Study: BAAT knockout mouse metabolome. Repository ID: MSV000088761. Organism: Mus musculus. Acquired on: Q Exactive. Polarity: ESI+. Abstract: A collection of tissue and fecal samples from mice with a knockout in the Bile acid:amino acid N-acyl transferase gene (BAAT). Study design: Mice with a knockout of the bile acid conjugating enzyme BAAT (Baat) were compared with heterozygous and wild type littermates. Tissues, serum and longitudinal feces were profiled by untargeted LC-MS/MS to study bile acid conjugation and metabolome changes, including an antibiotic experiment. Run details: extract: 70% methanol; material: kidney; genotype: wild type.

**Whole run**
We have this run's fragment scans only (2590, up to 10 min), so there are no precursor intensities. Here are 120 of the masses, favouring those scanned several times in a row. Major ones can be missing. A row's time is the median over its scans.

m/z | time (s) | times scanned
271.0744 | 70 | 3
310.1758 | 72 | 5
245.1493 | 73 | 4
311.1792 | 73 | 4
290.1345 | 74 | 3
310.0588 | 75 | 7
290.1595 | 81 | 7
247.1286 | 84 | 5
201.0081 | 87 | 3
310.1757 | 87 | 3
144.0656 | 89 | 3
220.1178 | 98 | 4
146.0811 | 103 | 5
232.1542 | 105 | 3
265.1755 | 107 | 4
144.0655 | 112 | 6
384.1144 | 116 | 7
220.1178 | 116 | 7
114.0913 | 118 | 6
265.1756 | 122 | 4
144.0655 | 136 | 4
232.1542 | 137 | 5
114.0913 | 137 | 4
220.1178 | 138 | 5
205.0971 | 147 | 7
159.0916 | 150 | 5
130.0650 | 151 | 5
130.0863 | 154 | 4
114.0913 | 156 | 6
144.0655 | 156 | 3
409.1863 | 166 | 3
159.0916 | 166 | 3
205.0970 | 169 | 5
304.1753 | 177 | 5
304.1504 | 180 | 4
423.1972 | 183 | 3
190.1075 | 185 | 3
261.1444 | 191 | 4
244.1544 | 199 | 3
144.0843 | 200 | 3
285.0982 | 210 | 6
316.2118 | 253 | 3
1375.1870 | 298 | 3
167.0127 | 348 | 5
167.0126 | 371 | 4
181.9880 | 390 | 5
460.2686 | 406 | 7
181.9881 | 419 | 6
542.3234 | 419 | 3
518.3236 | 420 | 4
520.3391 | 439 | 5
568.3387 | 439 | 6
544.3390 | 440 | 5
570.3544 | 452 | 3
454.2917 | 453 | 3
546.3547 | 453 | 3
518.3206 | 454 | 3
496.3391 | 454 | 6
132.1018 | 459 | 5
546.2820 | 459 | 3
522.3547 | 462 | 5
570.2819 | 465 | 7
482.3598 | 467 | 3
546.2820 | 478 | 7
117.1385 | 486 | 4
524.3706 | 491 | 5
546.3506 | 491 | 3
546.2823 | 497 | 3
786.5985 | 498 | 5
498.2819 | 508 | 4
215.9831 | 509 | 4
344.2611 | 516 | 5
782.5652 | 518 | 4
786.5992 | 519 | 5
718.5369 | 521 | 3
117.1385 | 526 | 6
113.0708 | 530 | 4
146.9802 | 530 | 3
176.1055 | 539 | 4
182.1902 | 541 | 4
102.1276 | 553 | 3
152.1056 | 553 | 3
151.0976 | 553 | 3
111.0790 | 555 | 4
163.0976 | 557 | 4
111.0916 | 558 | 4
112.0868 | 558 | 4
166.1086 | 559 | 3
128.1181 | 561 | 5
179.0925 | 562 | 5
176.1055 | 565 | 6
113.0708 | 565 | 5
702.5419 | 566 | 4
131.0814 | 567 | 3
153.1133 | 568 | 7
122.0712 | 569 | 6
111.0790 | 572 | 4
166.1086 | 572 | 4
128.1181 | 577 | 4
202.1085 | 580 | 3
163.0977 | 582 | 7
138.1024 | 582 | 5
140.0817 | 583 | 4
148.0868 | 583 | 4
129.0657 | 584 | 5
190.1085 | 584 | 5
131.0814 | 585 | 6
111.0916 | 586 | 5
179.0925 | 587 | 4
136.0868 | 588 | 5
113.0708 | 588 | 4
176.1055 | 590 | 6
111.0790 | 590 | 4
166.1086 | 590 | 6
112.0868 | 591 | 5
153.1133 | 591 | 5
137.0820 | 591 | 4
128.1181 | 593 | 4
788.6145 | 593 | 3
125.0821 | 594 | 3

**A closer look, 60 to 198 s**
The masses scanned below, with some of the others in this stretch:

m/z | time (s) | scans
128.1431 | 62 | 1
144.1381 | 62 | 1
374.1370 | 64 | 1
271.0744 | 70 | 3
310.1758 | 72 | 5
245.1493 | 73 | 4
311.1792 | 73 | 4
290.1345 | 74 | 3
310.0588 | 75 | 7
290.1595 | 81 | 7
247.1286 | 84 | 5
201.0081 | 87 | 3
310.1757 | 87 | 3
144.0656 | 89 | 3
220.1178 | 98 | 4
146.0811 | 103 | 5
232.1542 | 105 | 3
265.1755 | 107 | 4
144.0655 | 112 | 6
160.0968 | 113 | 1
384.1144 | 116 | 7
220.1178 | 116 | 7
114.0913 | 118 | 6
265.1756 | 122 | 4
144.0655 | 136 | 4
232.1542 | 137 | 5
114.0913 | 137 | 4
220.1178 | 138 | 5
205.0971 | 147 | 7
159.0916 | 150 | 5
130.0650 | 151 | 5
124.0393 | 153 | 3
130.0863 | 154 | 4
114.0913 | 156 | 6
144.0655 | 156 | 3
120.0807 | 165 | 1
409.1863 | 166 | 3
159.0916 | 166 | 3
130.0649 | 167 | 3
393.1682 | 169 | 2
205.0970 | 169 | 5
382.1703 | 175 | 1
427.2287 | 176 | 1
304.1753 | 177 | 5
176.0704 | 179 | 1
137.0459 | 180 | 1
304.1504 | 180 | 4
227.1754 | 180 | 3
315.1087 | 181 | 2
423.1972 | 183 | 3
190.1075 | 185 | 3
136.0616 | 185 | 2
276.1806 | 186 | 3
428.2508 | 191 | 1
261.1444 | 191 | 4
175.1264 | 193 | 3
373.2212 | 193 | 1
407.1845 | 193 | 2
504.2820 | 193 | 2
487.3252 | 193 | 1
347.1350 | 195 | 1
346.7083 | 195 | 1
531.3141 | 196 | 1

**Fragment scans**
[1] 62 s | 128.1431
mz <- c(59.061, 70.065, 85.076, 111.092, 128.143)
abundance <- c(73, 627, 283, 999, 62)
Likely formula C8H17N ([M+H]+, ion C8H18N+). Some main peaks are unassigned, so the spectrum may be mixed.

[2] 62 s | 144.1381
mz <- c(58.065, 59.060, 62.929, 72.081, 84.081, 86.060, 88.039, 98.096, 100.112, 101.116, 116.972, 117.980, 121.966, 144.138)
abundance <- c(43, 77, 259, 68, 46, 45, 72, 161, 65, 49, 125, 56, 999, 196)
Likely formula C8H17NO ([M+H]+, ion C8H18NO+). Some main peaks are unassigned, so the spectrum may be mixed.

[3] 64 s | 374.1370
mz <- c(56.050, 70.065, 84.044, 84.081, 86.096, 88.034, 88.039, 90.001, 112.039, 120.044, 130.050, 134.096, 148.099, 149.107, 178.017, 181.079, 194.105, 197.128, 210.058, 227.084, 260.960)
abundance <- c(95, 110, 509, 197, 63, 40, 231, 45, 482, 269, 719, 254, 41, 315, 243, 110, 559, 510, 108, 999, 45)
By mass alone: 149.107 C9H13N2+, 134.096 C9H12N+, 130.050 C5H8NO3+, 112.039 C5H6NO2+, 88.039 C3H6NO2+, 86.096 C5H12N+, 84.081 C5H10N+, 84.044 C4H6NO+, 70.065 C4H8N+, 56.050 C3H6N+. Tentative formulas, best first: C15H24N3O6S+ 0.16.

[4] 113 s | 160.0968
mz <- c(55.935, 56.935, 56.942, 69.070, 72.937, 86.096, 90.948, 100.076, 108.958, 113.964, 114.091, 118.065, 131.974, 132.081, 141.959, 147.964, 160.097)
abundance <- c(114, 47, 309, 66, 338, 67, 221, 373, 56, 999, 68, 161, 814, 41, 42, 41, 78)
Ion formula probably C7H14NO3+. Some main peaks are unassigned, so the spectrum may be mixed.

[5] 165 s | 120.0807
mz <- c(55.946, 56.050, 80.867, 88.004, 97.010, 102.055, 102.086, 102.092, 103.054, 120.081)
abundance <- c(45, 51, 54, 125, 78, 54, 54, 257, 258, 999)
The ion is C8H10N+. This scan alone may not settle the call.

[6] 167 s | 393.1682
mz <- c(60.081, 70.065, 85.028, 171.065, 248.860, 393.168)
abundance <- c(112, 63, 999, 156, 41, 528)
Likely formula C16H28N2O7S ([M+H]+, ion C16H29N2O7S+). Confidence 0.77.
Structure candidates for C16H28N2O7S [M+H]+, most likely first: 0.15 CC(=O)NC(CSC(C)CC(=O)OC(CC(=O)[O-])C[N+](C)(C)C)C(=O)O (in silico); 0.04 CC(=O)NC(CSCC(C)C(=O)OC(CC(=O)[O-])C[N+](C)(C)C)C(=O)O (in silico); 0.81 other
Peak assignments: 60.081 C3H10N+; 70.065 C4H8N+; 85.028 C4H5O2+; 171.065 C8H11O4+; 393.168 C16H29N2O7S+ (precursor)

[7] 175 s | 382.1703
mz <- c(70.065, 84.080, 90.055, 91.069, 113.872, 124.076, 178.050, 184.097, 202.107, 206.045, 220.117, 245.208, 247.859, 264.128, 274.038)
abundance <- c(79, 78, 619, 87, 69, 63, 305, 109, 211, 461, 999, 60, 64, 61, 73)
Tentatively CC(C)(COC1OC(CO)C(O)C(O)C1O)C(O)C(=O)NCCC(=O)O or a related isomer (C15H27NO10, [M+H]+). Confidence 0.60. Class: Fatty Acyls.
Structure candidates for C15H27NO10 [M+H]+, most likely first: 0.11 CC(C)(COC1OC(CO)C(O)C(O)C1O)C(O)C(=O)NCCC(=O)O; 0.89 other
Peak assignments: 70.065 C4H8N+; 84.080 C5H10N+; 90.055 C3H8NO2+; 124.076 C7H10NO+; 178.050 C9H8NO3+; 184.097 C9H14NO3+; 202.107 C9H16NO4+; 206.045 C10H8NO4+; 220.117 C9H18NO5+

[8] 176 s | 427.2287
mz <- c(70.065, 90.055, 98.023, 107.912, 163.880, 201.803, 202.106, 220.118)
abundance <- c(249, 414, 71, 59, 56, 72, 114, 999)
By mass alone: 98.023 C4H4NO2+, 90.055 C3H8NO2+, 70.065 C4H8N+. Tentative formulas, best first: C17H35N2O10+ 0.09.

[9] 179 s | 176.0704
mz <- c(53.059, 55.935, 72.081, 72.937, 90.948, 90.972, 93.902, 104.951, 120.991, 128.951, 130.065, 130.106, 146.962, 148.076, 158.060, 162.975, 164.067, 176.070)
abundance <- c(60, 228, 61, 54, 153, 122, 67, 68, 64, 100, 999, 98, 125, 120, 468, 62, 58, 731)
Likely formula C10H9NO2 ([M+H]+, ion C10H10NO2+). Confidence 0.78.
Structure candidates for C10H9NO2 [M+H]+, most likely first: 0.07 4,5-dihydro-1H-1-benzazepine-2,3-dione, O=C1CCc2ccccc2NC1=O; 0.03 Indole-3-acetic acid, O=C(O)Cc1c[nH]c2ccccc12; 0.90 other
Peak assignments: 130.065 C9H8N+ (loss of CH2O2); 148.076 C9H10NO+ (loss of CO); 158.060 C10H8NO+ (loss of H2O); 176.070 C10H10NO2+ (precursor)

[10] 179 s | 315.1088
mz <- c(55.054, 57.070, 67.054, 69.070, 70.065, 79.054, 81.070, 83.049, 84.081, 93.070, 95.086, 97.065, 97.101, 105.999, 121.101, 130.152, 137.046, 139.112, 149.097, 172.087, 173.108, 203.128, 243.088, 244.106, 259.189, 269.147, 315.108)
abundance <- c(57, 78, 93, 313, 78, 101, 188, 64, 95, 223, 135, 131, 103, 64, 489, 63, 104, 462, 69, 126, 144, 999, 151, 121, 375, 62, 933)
By mass alone: 173.108 C11H13N2+, 172.087 C10H10N3+, 139.112 C9H15O+, 121.101 C9H13+, 97.101 C7H13+, 97.065 C6H9O+, 95.086 C7H11+, 93.070 C7H9+, 84.081 C5H10N+, 83.049 C5H7O+, 81.070 C6H9+, 79.054 C6H7+, 70.065 C4H8N+, 69.070 C5H9+, 67.054 C5H7+, 57.070 C4H9+, 55.054 C4H7+.

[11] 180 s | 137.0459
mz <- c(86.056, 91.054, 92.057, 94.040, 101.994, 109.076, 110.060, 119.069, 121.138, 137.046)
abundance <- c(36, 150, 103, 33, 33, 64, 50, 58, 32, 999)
Ion formula probably C5H5N4O+.

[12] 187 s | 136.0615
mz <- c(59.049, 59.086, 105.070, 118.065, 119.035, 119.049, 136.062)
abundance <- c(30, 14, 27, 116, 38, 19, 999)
Ion formula probably C5H6N5+.

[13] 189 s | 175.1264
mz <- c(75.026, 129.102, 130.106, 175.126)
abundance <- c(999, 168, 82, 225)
Likely formula C8H18N2S ([M+H]+, ion C8H19N2S+). This scan alone may not settle the call. Confidence 0.88.
Peak assignments: 75.026 C3H7S+; 175.126 C8H19N2S+ (precursor)

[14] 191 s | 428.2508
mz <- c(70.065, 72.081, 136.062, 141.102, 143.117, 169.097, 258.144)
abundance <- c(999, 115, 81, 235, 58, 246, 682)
Likely formula C19H33N5O6 ([M+H]+, ion C19H34N5O6+). Confidence 0.73.
Structure candidates for C19H33N5O6 [M+H]+, most likely first: 0.10 CC(N)C(=O)NC(C(=O)N1CCCC1C(=O)NC(C)C(=O)NC(C)C(=O)O)C(C)C (in silico); 0.90 other
Peak assignments: 70.065 C4H8N+; 72.081 C4H10N+; 136.062 C5H6N5+; 141.102 C7H13N2O+; 143.117 C7H15N2O+; 169.097 C8H13N2O2+; 258.144 C11H20N3O4+

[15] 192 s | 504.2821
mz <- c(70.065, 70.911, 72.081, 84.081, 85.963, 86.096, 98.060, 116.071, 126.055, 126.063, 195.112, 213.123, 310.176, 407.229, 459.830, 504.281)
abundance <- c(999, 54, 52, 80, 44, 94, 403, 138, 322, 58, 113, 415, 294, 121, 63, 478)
Likely O=C(O)C1CCCN1C(=O)C1CCCN1C(=O)C1CCCN1C(=O)C1CCCN1C(=O)C1CCCN1 or a close isomer (C25H37N5O6, [M+H]+). Confidence 0.78.
Peak assignments: 70.065 C4H8N+; 72.081 C4H10N+; 84.081 C5H10N+; 86.096 C5H12N+; 98.060 C5H8NO+; 116.071 C5H10NO2+; 126.055 C6H8NO2+; 195.112 C10H15N2O2+; 213.123 C10H17N2O3+; 310.176 C15H24N3O4+; 407.229 C20H31N4O5+ (loss of C5H7NO); 504.281 C25H38N5O6+ (precursor)

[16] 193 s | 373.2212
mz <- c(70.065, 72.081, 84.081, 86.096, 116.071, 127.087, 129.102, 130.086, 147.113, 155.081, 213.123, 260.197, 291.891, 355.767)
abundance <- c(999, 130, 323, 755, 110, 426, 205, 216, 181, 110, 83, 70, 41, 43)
By mass alone: 155.081 C7H11N2O2+, 147.113 C6H15N2O2+, 130.086 C6H12NO2+, 129.102 C6H13N2O+, 127.087 C6H11N2O+, 116.071 C5H10NO2+, 86.096 C5H12N+, 84.081 C5H10N+, 72.081 C4H10N+, 70.065 C4H8N+.

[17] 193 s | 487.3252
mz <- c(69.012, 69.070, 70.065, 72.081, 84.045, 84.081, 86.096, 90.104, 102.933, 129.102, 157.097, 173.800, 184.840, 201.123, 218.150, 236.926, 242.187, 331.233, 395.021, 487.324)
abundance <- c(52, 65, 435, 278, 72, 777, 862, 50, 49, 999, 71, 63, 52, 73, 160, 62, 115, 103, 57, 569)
Ion formula probably C22H43N6O6+. Confidence 0.54.
Peak assignments: 69.070 C5H9+; 70.065 C4H8N+; 72.081 C4H10N+; 84.045 C4H6NO+; 84.081 C5H10N+; 86.096 C5H12N+; 129.102 C6H13N2O+; 157.097 C7H13N2O2+; 201.123 C9H17N2O3+; 218.150 C9H20N3O3+; 242.187 C12H24N3O2+; 331.233 C15H31N4O4+; 487.324 C22H43N6O6+ (precursor)

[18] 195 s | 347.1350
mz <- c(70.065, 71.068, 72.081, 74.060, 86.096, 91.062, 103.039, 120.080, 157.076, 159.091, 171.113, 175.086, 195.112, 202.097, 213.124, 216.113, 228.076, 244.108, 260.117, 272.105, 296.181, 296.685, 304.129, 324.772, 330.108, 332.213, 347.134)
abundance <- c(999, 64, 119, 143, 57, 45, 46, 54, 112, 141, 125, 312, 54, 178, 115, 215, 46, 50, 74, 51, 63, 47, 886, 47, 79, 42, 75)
Mass differences fit HNCO to 304.129. Tentative formulas, best first: C16H19N4O5+ 0.53. The first would be C16H18N4O5 as [M+H]+. If C16H19N4O5+: fragments: 330.108 C16H16N3O5+, 304.129 C15H18N3O4+, 244.108 C13H14N3O2+, 228.076 C12H10N3O2+, 216.113 C12H14N3O+, 202.097 C11H12N3O+, 195.112 C10H15N2O2+, 175.086 C10H11N2O+, 171.113 C8H15N2O2+, 159.091 C10H11N2+, 157.076 C10H9N2+, 120.080 C8H10N+, 103.039 C4H7O3+, 86.096 C5H12N+, 74.060 C3H8NO+, 72.081 C4H10N+, 70.065 C4H8N+.

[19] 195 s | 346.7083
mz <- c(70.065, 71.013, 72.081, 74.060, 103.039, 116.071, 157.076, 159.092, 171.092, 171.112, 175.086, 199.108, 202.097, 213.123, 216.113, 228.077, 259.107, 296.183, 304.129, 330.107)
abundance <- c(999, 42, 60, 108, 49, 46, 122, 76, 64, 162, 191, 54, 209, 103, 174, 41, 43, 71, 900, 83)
By mass alone: 74.060 C3H8NO+, 72.081 C4H10N+, 70.065 C4H8N+.

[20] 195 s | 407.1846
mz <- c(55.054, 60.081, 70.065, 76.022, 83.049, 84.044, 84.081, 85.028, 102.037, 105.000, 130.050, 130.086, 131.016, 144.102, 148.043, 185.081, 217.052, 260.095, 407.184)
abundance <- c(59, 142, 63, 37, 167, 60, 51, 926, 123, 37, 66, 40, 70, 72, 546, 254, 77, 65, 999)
By mass alone: 144.102 C7H14NO2+, 130.050 C5H8NO3+, 85.028 C4H5O2+, 84.081 C5H10N+, 84.044 C4H6NO+, 83.049 C5H7O+, 70.065 C4H8N+, 60.081 C3H10N+, 55.054 C4H7+. Tentative formulas, best first: C17H31N2O7S+ 0.20.

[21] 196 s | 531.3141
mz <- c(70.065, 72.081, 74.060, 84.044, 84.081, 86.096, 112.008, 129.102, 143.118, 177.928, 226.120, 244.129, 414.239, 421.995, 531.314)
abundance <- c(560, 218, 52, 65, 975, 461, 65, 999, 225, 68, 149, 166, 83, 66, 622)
Likely formula C23H42N6O8 ([M+H]+, ion C23H43N6O8+). Confidence 0.81. Class: Carboxylic acids and derivatives.
Structure candidates for C23H42N6O8 [M+H]+, most likely first: 0.15 CC(C)CC(NC(=O)CN)C(=O)NC(CC(=O)O)C(=O)NC(CCCCN)C(=O)NC(C(=O)O)C(C)C (in silico); 0.85 other
Peak assignments: 70.065 C4H8N+; 72.081 C4H10N+; 74.060 C3H8NO+; 84.044 C4H6NO+; 84.081 C5H10N+; 86.096 C5H12N+; 129.102 C6H13N2O+; 143.118 C7H15N2O+; 226.120 C12H18O4+•; 244.129 C10H18N3O4+; 531.314 C23H43N6O8+ (precursor)

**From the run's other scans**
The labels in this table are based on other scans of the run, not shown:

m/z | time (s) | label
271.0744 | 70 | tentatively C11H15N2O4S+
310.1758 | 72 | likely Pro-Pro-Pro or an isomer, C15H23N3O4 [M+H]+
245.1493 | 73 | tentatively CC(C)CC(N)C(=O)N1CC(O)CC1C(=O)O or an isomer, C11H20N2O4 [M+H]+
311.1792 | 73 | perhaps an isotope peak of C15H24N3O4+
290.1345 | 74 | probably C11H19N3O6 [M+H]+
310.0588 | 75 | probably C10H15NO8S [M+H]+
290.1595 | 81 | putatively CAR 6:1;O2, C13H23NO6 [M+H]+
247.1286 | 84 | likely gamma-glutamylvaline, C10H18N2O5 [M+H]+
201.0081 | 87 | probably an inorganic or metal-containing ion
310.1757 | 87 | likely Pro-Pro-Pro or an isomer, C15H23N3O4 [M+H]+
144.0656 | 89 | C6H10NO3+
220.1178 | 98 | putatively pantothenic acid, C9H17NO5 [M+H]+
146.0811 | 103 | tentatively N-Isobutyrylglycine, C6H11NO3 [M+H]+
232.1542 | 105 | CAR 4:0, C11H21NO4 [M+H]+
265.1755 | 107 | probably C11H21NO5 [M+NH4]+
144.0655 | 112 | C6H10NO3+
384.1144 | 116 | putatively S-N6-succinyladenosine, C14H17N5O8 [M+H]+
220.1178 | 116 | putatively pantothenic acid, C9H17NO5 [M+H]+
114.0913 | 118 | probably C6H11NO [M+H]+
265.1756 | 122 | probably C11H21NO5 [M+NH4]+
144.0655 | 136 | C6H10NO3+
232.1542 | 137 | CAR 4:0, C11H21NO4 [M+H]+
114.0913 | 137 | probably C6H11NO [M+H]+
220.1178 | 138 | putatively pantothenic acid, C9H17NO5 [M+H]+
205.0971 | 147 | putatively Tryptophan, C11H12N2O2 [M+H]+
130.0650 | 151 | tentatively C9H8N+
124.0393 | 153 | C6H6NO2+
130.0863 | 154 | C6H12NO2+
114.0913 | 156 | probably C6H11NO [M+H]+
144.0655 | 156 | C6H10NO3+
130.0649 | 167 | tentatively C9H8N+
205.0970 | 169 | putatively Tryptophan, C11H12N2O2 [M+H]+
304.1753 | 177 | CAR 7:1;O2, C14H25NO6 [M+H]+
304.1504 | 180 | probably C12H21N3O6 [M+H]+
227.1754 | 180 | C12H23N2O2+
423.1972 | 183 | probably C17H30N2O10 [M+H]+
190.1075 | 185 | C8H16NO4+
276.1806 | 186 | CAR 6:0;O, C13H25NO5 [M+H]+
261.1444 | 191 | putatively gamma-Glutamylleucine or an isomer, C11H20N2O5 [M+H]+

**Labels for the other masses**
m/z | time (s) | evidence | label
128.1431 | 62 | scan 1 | probably C8H17N [M+H]+ (the spectrum may be mixed)
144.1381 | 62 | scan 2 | probably C8H17NO [M+H]+ (the spectrum may be mixed)
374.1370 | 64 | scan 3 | unknown
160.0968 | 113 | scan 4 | tentatively C7H14NO3+ (the spectrum may be mixed)
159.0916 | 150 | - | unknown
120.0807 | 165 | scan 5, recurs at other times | probably C8H10N+ (perhaps background, or a peak's tail)
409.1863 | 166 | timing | probably [2M+H]+ of the molecule that gives 205.0970 (putatively Tryptophan)
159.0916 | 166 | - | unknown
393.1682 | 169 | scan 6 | probably C16H28N2O7S [M+H]+
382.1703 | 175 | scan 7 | tentatively CC(C)(COC1OC(CO)C(O)C(O)C1O)C(O)C(=O)NCCC(=O)O or an isomer, C15H27NO10 [M+H]+
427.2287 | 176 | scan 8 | unknown
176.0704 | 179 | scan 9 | probably C10H9NO2 [M+H]+
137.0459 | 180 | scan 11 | tentatively C5H5N4O+
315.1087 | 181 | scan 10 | unknown
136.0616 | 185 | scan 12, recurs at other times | tentatively C5H6N5+ (perhaps background, or a peak's tail)
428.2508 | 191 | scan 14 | probably C19H33N5O6 [M+H]+
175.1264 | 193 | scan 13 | probably C8H18N2S [M+H]+
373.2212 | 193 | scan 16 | unknown
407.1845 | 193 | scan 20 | unknown
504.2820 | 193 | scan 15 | likely O=C(O)C1CCCN1C(=O)C1CCCN1C(=O)C1CCCN1C(=O)C1CCCN1C(=O)C1CCCN1 or an isomer, C25H37N5O6 [M+H]+
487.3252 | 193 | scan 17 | tentatively C22H43N6O6+
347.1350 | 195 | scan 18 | unknown
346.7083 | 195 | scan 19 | unknown
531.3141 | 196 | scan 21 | probably C23H42N6O8 [M+H]+

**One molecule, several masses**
- At 169 s, 2 masses probably come from one molecule, putatively Tryptophan (C11H12N2O2): 205.0970 [M+H]+ and 409.1863 [2M+H]+.